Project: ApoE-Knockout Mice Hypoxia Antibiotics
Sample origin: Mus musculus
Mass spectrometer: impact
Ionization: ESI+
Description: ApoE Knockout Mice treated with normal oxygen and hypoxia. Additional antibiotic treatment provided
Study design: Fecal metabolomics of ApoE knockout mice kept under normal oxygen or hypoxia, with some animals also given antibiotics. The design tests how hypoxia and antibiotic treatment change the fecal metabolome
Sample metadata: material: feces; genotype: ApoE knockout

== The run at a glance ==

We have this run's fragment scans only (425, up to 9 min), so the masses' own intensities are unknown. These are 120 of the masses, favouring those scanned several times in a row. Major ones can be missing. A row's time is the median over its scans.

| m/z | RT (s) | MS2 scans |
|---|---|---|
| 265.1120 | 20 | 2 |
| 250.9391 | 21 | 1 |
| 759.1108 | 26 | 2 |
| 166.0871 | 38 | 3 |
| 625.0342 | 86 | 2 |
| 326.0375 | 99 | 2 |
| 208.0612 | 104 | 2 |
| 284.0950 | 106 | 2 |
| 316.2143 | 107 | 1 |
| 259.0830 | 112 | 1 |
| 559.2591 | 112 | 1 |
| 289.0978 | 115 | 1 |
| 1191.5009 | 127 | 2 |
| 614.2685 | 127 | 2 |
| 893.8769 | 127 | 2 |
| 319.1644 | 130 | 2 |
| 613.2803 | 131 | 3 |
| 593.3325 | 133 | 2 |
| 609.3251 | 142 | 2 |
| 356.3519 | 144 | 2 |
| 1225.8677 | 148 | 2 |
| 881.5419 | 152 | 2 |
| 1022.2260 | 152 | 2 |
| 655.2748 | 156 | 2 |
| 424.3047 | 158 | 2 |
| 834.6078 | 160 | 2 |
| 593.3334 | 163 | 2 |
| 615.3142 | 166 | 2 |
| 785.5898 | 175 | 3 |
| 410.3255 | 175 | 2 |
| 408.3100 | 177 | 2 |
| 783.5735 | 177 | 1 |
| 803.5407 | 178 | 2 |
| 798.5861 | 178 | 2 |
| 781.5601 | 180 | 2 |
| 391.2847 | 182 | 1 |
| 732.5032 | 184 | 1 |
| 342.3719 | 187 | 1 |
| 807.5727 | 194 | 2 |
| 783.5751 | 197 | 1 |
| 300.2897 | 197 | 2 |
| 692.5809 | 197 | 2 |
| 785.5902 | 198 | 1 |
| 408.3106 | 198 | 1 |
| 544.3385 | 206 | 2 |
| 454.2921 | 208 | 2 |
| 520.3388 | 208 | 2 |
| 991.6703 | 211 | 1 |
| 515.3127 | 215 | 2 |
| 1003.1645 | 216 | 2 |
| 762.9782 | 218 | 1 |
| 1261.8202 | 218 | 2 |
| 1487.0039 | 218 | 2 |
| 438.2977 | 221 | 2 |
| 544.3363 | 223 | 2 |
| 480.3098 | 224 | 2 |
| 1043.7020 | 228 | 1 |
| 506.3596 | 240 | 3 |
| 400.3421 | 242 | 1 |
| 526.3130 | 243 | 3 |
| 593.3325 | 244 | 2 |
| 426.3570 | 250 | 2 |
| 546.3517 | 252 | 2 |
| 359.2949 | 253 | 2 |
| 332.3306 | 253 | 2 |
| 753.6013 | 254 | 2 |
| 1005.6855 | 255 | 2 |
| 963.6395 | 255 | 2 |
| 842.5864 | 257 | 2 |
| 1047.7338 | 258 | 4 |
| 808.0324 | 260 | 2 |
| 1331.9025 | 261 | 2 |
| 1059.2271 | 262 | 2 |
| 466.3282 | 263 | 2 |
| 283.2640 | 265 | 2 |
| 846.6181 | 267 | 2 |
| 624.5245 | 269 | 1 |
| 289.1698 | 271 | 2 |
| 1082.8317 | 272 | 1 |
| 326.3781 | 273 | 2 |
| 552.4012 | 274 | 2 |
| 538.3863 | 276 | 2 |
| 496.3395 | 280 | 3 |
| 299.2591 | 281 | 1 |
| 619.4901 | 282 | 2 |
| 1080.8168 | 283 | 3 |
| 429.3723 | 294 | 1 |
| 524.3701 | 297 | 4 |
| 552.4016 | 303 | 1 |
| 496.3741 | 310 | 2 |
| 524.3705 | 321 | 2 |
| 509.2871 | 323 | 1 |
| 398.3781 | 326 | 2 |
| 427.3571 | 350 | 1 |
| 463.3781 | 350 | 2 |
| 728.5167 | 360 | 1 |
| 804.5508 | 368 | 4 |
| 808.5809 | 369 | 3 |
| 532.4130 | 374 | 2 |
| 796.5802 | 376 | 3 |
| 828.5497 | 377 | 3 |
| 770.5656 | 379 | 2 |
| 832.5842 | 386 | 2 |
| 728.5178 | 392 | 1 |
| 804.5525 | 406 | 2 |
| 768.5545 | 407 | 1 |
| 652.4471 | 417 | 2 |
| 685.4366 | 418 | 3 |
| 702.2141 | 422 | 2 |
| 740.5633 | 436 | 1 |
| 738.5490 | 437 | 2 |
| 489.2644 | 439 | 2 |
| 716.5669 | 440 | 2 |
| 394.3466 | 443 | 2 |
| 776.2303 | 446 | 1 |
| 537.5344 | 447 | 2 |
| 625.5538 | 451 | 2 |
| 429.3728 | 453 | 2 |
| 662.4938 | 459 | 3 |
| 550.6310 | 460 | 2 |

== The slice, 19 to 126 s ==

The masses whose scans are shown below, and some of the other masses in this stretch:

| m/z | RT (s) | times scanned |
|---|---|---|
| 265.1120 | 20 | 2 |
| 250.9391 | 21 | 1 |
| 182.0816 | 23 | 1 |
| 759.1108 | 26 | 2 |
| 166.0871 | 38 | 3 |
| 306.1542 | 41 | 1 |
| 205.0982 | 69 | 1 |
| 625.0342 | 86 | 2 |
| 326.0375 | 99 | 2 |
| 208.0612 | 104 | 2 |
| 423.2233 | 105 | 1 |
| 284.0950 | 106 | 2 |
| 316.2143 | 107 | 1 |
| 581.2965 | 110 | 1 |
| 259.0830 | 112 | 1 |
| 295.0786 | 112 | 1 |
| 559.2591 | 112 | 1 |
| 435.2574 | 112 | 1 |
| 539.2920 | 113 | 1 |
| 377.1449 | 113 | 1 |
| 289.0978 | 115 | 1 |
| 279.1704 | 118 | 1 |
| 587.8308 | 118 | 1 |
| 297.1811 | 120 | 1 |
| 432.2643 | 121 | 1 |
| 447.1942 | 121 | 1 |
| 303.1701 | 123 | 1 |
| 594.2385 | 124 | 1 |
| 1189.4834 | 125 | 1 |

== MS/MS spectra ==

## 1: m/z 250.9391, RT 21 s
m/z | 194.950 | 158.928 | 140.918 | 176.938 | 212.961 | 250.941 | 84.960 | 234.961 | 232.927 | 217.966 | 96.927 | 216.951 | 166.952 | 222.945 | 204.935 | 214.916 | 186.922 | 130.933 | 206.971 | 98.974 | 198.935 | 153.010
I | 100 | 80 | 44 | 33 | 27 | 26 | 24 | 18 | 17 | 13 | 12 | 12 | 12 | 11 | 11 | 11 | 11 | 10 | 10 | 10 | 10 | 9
Likely inorganic or metal-containing ion. Confidence 0.80.

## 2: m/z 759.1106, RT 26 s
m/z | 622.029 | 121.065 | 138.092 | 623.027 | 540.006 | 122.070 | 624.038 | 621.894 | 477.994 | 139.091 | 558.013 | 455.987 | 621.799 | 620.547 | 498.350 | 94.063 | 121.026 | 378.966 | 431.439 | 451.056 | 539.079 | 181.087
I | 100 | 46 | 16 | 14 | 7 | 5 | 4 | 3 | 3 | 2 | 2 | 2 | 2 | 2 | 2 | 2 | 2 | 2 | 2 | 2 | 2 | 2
Small ions: 138.092 C8H12NO+, 121.065 C8H9O+. No formula scored well. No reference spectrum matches.

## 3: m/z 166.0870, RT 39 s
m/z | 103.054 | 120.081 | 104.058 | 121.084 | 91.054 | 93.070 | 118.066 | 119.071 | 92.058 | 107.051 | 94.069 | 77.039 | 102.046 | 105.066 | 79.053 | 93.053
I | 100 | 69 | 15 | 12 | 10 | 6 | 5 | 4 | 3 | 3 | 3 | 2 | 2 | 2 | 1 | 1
Tentatively Phenylalanine, NC(Cc1ccccc1)C(=O)O or a related isomer (C9H11NO2, [M+H]+). Confidence 0.54.
Peak formulas, by exact mass: 120.081 C8H10N+ (CH2O2 lost) | 118.066 C8H8N+ (CH4O2 lost) | 103.054 C8H7+ (CH5NO2 lost) | 93.070 C7H9+ (C2H3NO2 lost) | 91.054 C7H7+ (C2H5NO2 lost)
Ranked candidates for C9H11NO2 [M+H]+: Phenylalanine, NC(Cc1ccccc1)C(=O)O (36%) | none of these (64%)

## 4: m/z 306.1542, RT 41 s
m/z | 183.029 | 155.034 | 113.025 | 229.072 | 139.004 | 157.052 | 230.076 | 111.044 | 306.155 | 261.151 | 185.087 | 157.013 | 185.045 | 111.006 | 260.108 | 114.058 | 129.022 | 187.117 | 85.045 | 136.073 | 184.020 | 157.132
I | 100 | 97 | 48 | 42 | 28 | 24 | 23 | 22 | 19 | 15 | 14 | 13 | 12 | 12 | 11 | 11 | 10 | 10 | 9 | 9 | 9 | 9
Tentative composition C13H24NO7+.

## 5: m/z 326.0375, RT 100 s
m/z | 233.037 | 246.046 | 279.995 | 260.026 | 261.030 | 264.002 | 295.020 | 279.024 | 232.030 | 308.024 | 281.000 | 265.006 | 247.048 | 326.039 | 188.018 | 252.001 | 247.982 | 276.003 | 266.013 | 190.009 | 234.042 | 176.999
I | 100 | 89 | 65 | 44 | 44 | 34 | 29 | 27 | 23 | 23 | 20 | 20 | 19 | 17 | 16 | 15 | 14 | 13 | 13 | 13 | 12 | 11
Likely Urothion, CSc1c(C(O)CO)sc2nc3nc(N)[nH]c(=O)c3nc12 (C11H11N5O3S2, [M+H]+). Confidence 0.77.
Peak formulas, by exact mass: 326.039 C11H12N5O3S2+ (precursor) | 295.020 C10H9N5O2S2+• | 279.995 C9H6N5O2S2+ (C2H6O lost) | 279.024 C10H9N5OS2+• | 260.026 C7H10N5O2S2+ (C4H2O lost) | 252.001 C8H6N5OS2+ (C3H6O2 lost) | 246.046 C10H8N5OS+ (CH4O2S lost) | 232.030 C9H6N5OS+ (C2H6O2S lost) | 188.018 C5H8N4S2+•
Ranked candidates for C11H11N5O3S2 [M+H]+: Urothion, CSc1c(C(O)CO)sc2nc3nc(N)[nH]c(=O)c3nc12 (77%) | none of these (23%)

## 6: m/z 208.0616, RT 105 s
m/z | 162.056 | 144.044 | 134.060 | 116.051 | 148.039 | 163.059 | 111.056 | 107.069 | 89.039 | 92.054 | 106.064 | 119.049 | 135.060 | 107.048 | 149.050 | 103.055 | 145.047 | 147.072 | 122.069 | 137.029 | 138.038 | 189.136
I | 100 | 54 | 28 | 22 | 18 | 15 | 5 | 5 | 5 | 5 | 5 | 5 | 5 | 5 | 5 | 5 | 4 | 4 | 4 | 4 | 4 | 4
Mass differences fit CH2O2 to 162.056. No formula scored well. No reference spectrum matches.

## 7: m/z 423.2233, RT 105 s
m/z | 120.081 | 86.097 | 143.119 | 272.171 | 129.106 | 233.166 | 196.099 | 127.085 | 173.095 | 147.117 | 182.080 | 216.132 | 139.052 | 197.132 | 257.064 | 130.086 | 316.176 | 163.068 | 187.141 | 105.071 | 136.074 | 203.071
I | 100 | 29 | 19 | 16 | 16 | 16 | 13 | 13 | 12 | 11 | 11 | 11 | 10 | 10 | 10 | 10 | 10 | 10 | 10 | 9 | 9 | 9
Ion C20H31N4O6+, likely [M+H]+ of C20H30N4O6; structure open. This scan alone may not settle the call. Confidence 0.71.
Peak formulas, by exact mass: 316.176 C15H26NO6+ | 257.064 C9H11N3O6+• | 233.166 C14H21N2O+ | 203.071 C12H11O3+ | 197.132 C15H17+ | 196.099 C13H12N2+• | 182.080 C7H10N4O2+• | 173.095 C10H11N3+• | 147.117 C11H15+ | 143.119 C7H15N2O+ | 130.086 C6H12NO2+ | 120.081 C8H10N+ | 86.097 C5H12N+

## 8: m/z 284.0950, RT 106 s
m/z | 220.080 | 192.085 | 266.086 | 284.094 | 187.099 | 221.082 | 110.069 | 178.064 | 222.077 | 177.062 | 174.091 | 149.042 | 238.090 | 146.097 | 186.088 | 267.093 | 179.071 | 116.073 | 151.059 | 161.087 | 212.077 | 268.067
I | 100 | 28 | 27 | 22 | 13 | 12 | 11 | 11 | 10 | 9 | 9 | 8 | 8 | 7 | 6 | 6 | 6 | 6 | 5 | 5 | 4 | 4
Ion C13H18NO4S+, likely [M+H]+ of C13H17NO4S; structure open. Confidence 0.88.
Peak formulas, by exact mass: 284.094 C13H18NO4S+ (precursor) | 238.090 C12H16NO2S+ (CH2O2 lost) | 222.077 C11H12NO4+ (C2H6S lost) | 220.080 C12H14NOS+ (CH2O2 + H2O lost) | 192.085 C11H14NS+ (C2H4O4 lost) | 187.099 C12H13NO+• | 179.071 C10H11O3+ | 174.091 C11H12NO+ | 151.059 C9H11S+ | 149.042 C9H9S+ | 146.097 C10H12N+

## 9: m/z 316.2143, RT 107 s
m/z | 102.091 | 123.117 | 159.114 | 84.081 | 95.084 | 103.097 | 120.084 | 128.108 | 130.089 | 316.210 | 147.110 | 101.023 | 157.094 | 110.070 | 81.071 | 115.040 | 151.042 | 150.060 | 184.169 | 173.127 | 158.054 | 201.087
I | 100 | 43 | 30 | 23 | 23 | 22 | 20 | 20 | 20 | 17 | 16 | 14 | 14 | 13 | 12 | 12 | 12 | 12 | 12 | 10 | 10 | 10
Small ions: 123.117 C9H15+, 115.040 C5H7O3+, 101.023 C4H5O3+, 84.081 C5H10N+. No formula scored well. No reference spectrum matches.

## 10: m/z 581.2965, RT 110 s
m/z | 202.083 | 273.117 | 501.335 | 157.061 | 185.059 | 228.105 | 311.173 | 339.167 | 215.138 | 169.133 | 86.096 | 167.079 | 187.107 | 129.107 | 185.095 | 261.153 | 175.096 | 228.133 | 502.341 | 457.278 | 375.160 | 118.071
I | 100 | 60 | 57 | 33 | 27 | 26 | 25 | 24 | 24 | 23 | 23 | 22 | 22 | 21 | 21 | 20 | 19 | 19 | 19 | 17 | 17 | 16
Small ions: 157.061 C6H9N2O3+, 86.096 C5H12N+. No formula scored well. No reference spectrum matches.

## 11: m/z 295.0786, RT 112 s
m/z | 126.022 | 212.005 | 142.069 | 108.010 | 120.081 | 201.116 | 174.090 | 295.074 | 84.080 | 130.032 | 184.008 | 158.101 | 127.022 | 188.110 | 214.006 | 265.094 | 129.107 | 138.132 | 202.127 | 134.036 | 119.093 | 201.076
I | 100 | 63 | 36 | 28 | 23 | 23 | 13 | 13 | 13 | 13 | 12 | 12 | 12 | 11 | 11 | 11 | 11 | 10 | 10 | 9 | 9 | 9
Tentative composition C10H19N2O4S2+. This scan alone may not settle the call. Confidence 0.73.
Peak formulas, by exact mass: 212.005 C5H10NO4S2+ (C5H9N lost) | 188.110 C9H18NOS+ | 142.069 C7H12NS+ | 130.032 C5H8NOS+ | 126.022 C2H8NO3S+ | 120.081 C8H10N+ | 84.080 C5H10N+
Ranked candidates for C10H18N2O4S2 [M+H]+: CCC(C)C1=NC(C(=O)NCCS(=O)(=O)O)CS1 (30%) | none of these (70%)

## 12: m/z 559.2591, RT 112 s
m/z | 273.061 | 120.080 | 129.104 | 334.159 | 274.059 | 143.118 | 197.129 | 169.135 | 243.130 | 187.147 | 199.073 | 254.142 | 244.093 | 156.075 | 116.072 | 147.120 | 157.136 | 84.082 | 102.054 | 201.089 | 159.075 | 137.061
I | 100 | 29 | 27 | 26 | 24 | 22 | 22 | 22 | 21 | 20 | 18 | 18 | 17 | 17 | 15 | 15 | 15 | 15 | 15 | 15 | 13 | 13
Tentative composition C24H39N4O11+. This ion alone may not settle the call. Confidence 0.51.
Peak formulas, by exact mass: 274.059 C13H10N2O5+• | 254.142 C16H18N2O+• | 244.093 C9H14N3O5+ | 243.130 C6H19N4O6+ | 201.089 C11H11N3O+• | 199.073 C11H9N3O+• | 197.129 C10H17N2O2+ | 159.075 C6H11N2O3+ | 143.118 C7H15N2O+ | 137.061 C8H9O2+ | 120.080 C8H10N+ | 102.054 C4H8NO2+

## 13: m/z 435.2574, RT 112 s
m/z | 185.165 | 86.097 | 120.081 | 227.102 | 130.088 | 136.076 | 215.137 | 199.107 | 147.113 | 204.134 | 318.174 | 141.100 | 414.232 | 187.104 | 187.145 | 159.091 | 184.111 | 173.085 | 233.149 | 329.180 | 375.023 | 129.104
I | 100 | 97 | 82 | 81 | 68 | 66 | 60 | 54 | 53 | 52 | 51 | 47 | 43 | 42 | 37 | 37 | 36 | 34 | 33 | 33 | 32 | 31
Tentative composition C22H35N4O5+. This scan alone may not settle the call. Confidence 0.57.
Peak formulas, by exact mass: 318.174 C21H22N2O+• | 233.149 C10H21N2O4+ | 227.102 C10H15N2O4+ | 204.134 C8H18N3O3+ | 185.165 C10H21N2O+ | 159.091 C10H11N2+ | 147.113 C6H15N2O2+ | 136.076 C8H10NO+ | 120.081 C8H10N+ | 86.097 C5H12N+

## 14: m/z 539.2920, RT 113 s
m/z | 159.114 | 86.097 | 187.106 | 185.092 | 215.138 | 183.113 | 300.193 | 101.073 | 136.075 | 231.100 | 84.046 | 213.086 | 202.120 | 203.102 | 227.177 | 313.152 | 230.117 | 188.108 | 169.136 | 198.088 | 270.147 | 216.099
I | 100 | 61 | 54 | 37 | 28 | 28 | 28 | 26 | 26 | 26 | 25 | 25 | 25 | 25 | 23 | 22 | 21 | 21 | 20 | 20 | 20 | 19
Small ions: 86.097 C5H12N+. No formula scored well. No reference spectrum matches.

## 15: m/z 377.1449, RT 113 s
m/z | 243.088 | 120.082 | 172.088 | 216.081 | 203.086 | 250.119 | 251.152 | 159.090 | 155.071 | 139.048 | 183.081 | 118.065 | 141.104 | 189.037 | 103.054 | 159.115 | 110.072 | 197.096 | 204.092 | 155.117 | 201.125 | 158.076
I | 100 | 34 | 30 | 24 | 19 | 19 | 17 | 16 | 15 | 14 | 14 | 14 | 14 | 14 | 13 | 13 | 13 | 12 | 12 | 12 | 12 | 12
[M+H]+ of C17H20N4O6; best candidate, uncertain: Riboflavin, Cc1cc2nc3c(=O)[nH]c(=O)nc-3n(CC(O)C(O)C(O)CO)c2cc1C. Confidence 0.58. Class: Pteridines and derivatives.
Peak formulas, by exact mass: 251.152 C14H21NO3+• | 250.119 C12H16N3O3+ | 243.088 C12H11N4O2+ | 216.081 C16H10N+ | 201.125 C12H15N3+• | 197.096 C14H13O+ | 189.037 C5H7N3O5+• | 183.081 C13H11O+ | 172.088 C10H10N3+ | 155.117 C8H15N2O+ | 155.071 C8H11O3+ | 118.065 C8H8N+ | 110.072 C5H8N3+ | 103.054 C8H7+
Ranked candidates for C17H20N4O6 [M+H]+: Riboflavin, Cc1cc2nc3c(=O)[nH]c(=O)nc-3n(CC(O)C(O)C(O)CO)c2cc1C (58%) | Cc1ccc2c(nc3c(=O)[nH]c(=O)nc-3n2CC(O)C(O)C(O)CO)c1C (9%) | none of these (33%)

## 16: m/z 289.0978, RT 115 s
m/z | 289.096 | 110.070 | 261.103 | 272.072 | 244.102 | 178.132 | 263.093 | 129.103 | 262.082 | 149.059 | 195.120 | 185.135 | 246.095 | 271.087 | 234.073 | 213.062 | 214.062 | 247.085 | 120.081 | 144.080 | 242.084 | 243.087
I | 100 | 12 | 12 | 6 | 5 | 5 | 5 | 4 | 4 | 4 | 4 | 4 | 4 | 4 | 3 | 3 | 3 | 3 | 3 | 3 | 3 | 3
Tentative composition C18H13N2O2+. This scan alone may not settle the call.

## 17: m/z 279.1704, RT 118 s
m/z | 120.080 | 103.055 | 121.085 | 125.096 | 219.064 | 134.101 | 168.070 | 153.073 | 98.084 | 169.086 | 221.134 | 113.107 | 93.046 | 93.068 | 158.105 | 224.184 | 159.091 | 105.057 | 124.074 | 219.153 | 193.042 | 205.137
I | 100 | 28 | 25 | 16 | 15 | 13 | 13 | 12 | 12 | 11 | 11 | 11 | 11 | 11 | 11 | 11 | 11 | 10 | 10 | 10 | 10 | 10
Ion C15H23N2O3+, likely [M+H]+ of C15H22N2O3; structure open. Confidence 0.77.
Peak formulas, by exact mass: 169.086 C9H13O3+ | 125.096 C8H13O+ | 120.080 C8H10N+ | 113.107 C6H13N2+ | 105.057 C7H7N+• | 103.055 C8H7+

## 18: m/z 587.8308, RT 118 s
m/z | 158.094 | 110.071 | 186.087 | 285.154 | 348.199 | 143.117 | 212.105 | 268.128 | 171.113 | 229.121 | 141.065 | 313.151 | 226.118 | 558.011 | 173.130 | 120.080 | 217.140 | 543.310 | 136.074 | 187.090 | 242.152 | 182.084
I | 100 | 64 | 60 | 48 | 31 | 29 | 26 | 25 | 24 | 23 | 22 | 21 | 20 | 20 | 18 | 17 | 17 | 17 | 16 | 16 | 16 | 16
Small ions: 120.080 C8H10N+, 110.071 C5H8N3+. No formula scored well. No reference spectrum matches.

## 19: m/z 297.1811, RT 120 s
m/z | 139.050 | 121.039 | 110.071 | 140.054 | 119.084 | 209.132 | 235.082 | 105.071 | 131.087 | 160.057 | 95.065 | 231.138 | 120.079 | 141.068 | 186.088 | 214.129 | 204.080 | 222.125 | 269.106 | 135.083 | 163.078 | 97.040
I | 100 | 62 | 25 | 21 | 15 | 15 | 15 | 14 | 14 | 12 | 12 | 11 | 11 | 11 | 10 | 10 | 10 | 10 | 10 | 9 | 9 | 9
Small ions: 139.050 C6H7N2O2+, 110.071 C5H8N3+, 97.040 C4H5N2O+. No formula scored well. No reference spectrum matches.

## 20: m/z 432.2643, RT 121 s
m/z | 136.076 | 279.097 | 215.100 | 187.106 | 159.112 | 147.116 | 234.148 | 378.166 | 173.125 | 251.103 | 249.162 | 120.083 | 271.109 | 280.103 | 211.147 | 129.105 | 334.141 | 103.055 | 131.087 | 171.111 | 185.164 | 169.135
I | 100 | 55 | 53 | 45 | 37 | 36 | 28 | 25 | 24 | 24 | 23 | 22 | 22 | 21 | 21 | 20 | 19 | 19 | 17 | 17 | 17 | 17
Small ions: 136.076 C8H10NO+. No formula scored well. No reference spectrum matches.

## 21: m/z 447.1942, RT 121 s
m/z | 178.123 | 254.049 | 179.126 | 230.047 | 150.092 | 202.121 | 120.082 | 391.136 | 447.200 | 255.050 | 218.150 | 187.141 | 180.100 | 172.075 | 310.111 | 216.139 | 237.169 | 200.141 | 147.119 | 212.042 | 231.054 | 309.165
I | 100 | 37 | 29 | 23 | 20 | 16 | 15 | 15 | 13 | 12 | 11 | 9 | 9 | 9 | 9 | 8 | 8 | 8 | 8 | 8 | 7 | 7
Small ions: 150.092 C9H12NO+. No formula scored well. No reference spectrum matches.

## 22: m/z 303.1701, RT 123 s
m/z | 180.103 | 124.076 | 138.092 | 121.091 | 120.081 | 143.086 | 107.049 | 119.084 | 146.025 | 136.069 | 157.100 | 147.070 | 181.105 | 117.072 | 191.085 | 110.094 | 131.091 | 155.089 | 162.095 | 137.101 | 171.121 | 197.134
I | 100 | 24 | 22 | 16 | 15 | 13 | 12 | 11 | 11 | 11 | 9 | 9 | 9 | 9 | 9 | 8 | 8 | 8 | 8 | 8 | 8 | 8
Tentative composition C17H23N2O3+. Confidence 0.56.
Peak formulas, by exact mass: 191.085 C15H11+ | 180.103 C10H14NO2+ | 143.086 C11H11+ | 138.092 C8H12NO+ | 124.076 C7H10NO+ | 120.081 C8H10N+ | 107.049 C7H7O+

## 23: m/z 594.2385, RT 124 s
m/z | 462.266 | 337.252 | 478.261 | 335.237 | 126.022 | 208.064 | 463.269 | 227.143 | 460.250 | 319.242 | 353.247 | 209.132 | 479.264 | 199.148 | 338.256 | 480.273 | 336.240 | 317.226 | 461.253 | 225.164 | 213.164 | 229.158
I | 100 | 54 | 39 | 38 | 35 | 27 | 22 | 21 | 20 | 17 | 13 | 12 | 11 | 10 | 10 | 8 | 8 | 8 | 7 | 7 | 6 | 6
Tentative composition C26H44NO10S2+. Confidence 0.64. Class: Steroids and steroid derivatives.
Peak formulas, by exact mass: 460.250 C23H40O7S+• | 353.247 C24H33O2+ | 337.252 C24H33O+ | 335.237 C24H31O+ | 319.242 C24H31+ | 317.226 C24H29+ | 229.158 C16H21O+ | 227.143 C16H19O+ | 225.164 C17H21+ | 213.164 C16H21+ | 209.132 C16H17+ | 208.064 C7H14NO4S+ | 199.148 C15H19+ | 126.022 C2H8NO3S+

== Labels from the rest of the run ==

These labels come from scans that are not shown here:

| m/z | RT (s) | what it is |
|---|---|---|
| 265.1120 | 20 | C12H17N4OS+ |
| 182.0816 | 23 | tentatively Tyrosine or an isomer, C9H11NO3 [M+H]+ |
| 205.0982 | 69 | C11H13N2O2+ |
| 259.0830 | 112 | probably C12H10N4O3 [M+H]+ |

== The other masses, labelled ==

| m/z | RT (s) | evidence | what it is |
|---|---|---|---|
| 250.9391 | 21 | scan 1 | probably an inorganic or metal-containing ion |
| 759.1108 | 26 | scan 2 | unassigned |
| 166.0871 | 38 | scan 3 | tentatively Phenylalanine or an isomer, C9H11NO2 [M+H]+ |
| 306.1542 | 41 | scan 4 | tentatively C13H24NO7+ |
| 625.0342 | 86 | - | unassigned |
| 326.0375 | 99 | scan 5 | likely Urothion, C11H11N5O3S2 [M+H]+ |
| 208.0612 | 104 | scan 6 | unassigned |
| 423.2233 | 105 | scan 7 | probably C20H30N4O6 [M+H]+ |
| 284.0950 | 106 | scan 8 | probably C13H17NO4S [M+H]+ |
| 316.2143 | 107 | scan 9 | unassigned |
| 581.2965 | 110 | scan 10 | unassigned |
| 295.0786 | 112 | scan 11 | tentatively C10H19N2O4S2+ |
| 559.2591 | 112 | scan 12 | tentatively C24H39N4O11+ |
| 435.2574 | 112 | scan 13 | tentatively C22H35N4O5+ |
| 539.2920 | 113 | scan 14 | unassigned |
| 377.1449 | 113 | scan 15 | tentatively Riboflavin, C17H20N4O6 [M+H]+ |
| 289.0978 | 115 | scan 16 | tentatively C18H13N2O2+ |
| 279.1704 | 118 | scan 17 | probably C15H22N2O3 [M+H]+ |
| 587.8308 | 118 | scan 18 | unassigned |
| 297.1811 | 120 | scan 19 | unassigned |
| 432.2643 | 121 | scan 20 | unassigned |
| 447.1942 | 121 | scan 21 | unassigned |
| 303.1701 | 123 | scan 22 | tentatively C17H23N2O3+ |
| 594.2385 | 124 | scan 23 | tentatively C26H44NO10S2+ |
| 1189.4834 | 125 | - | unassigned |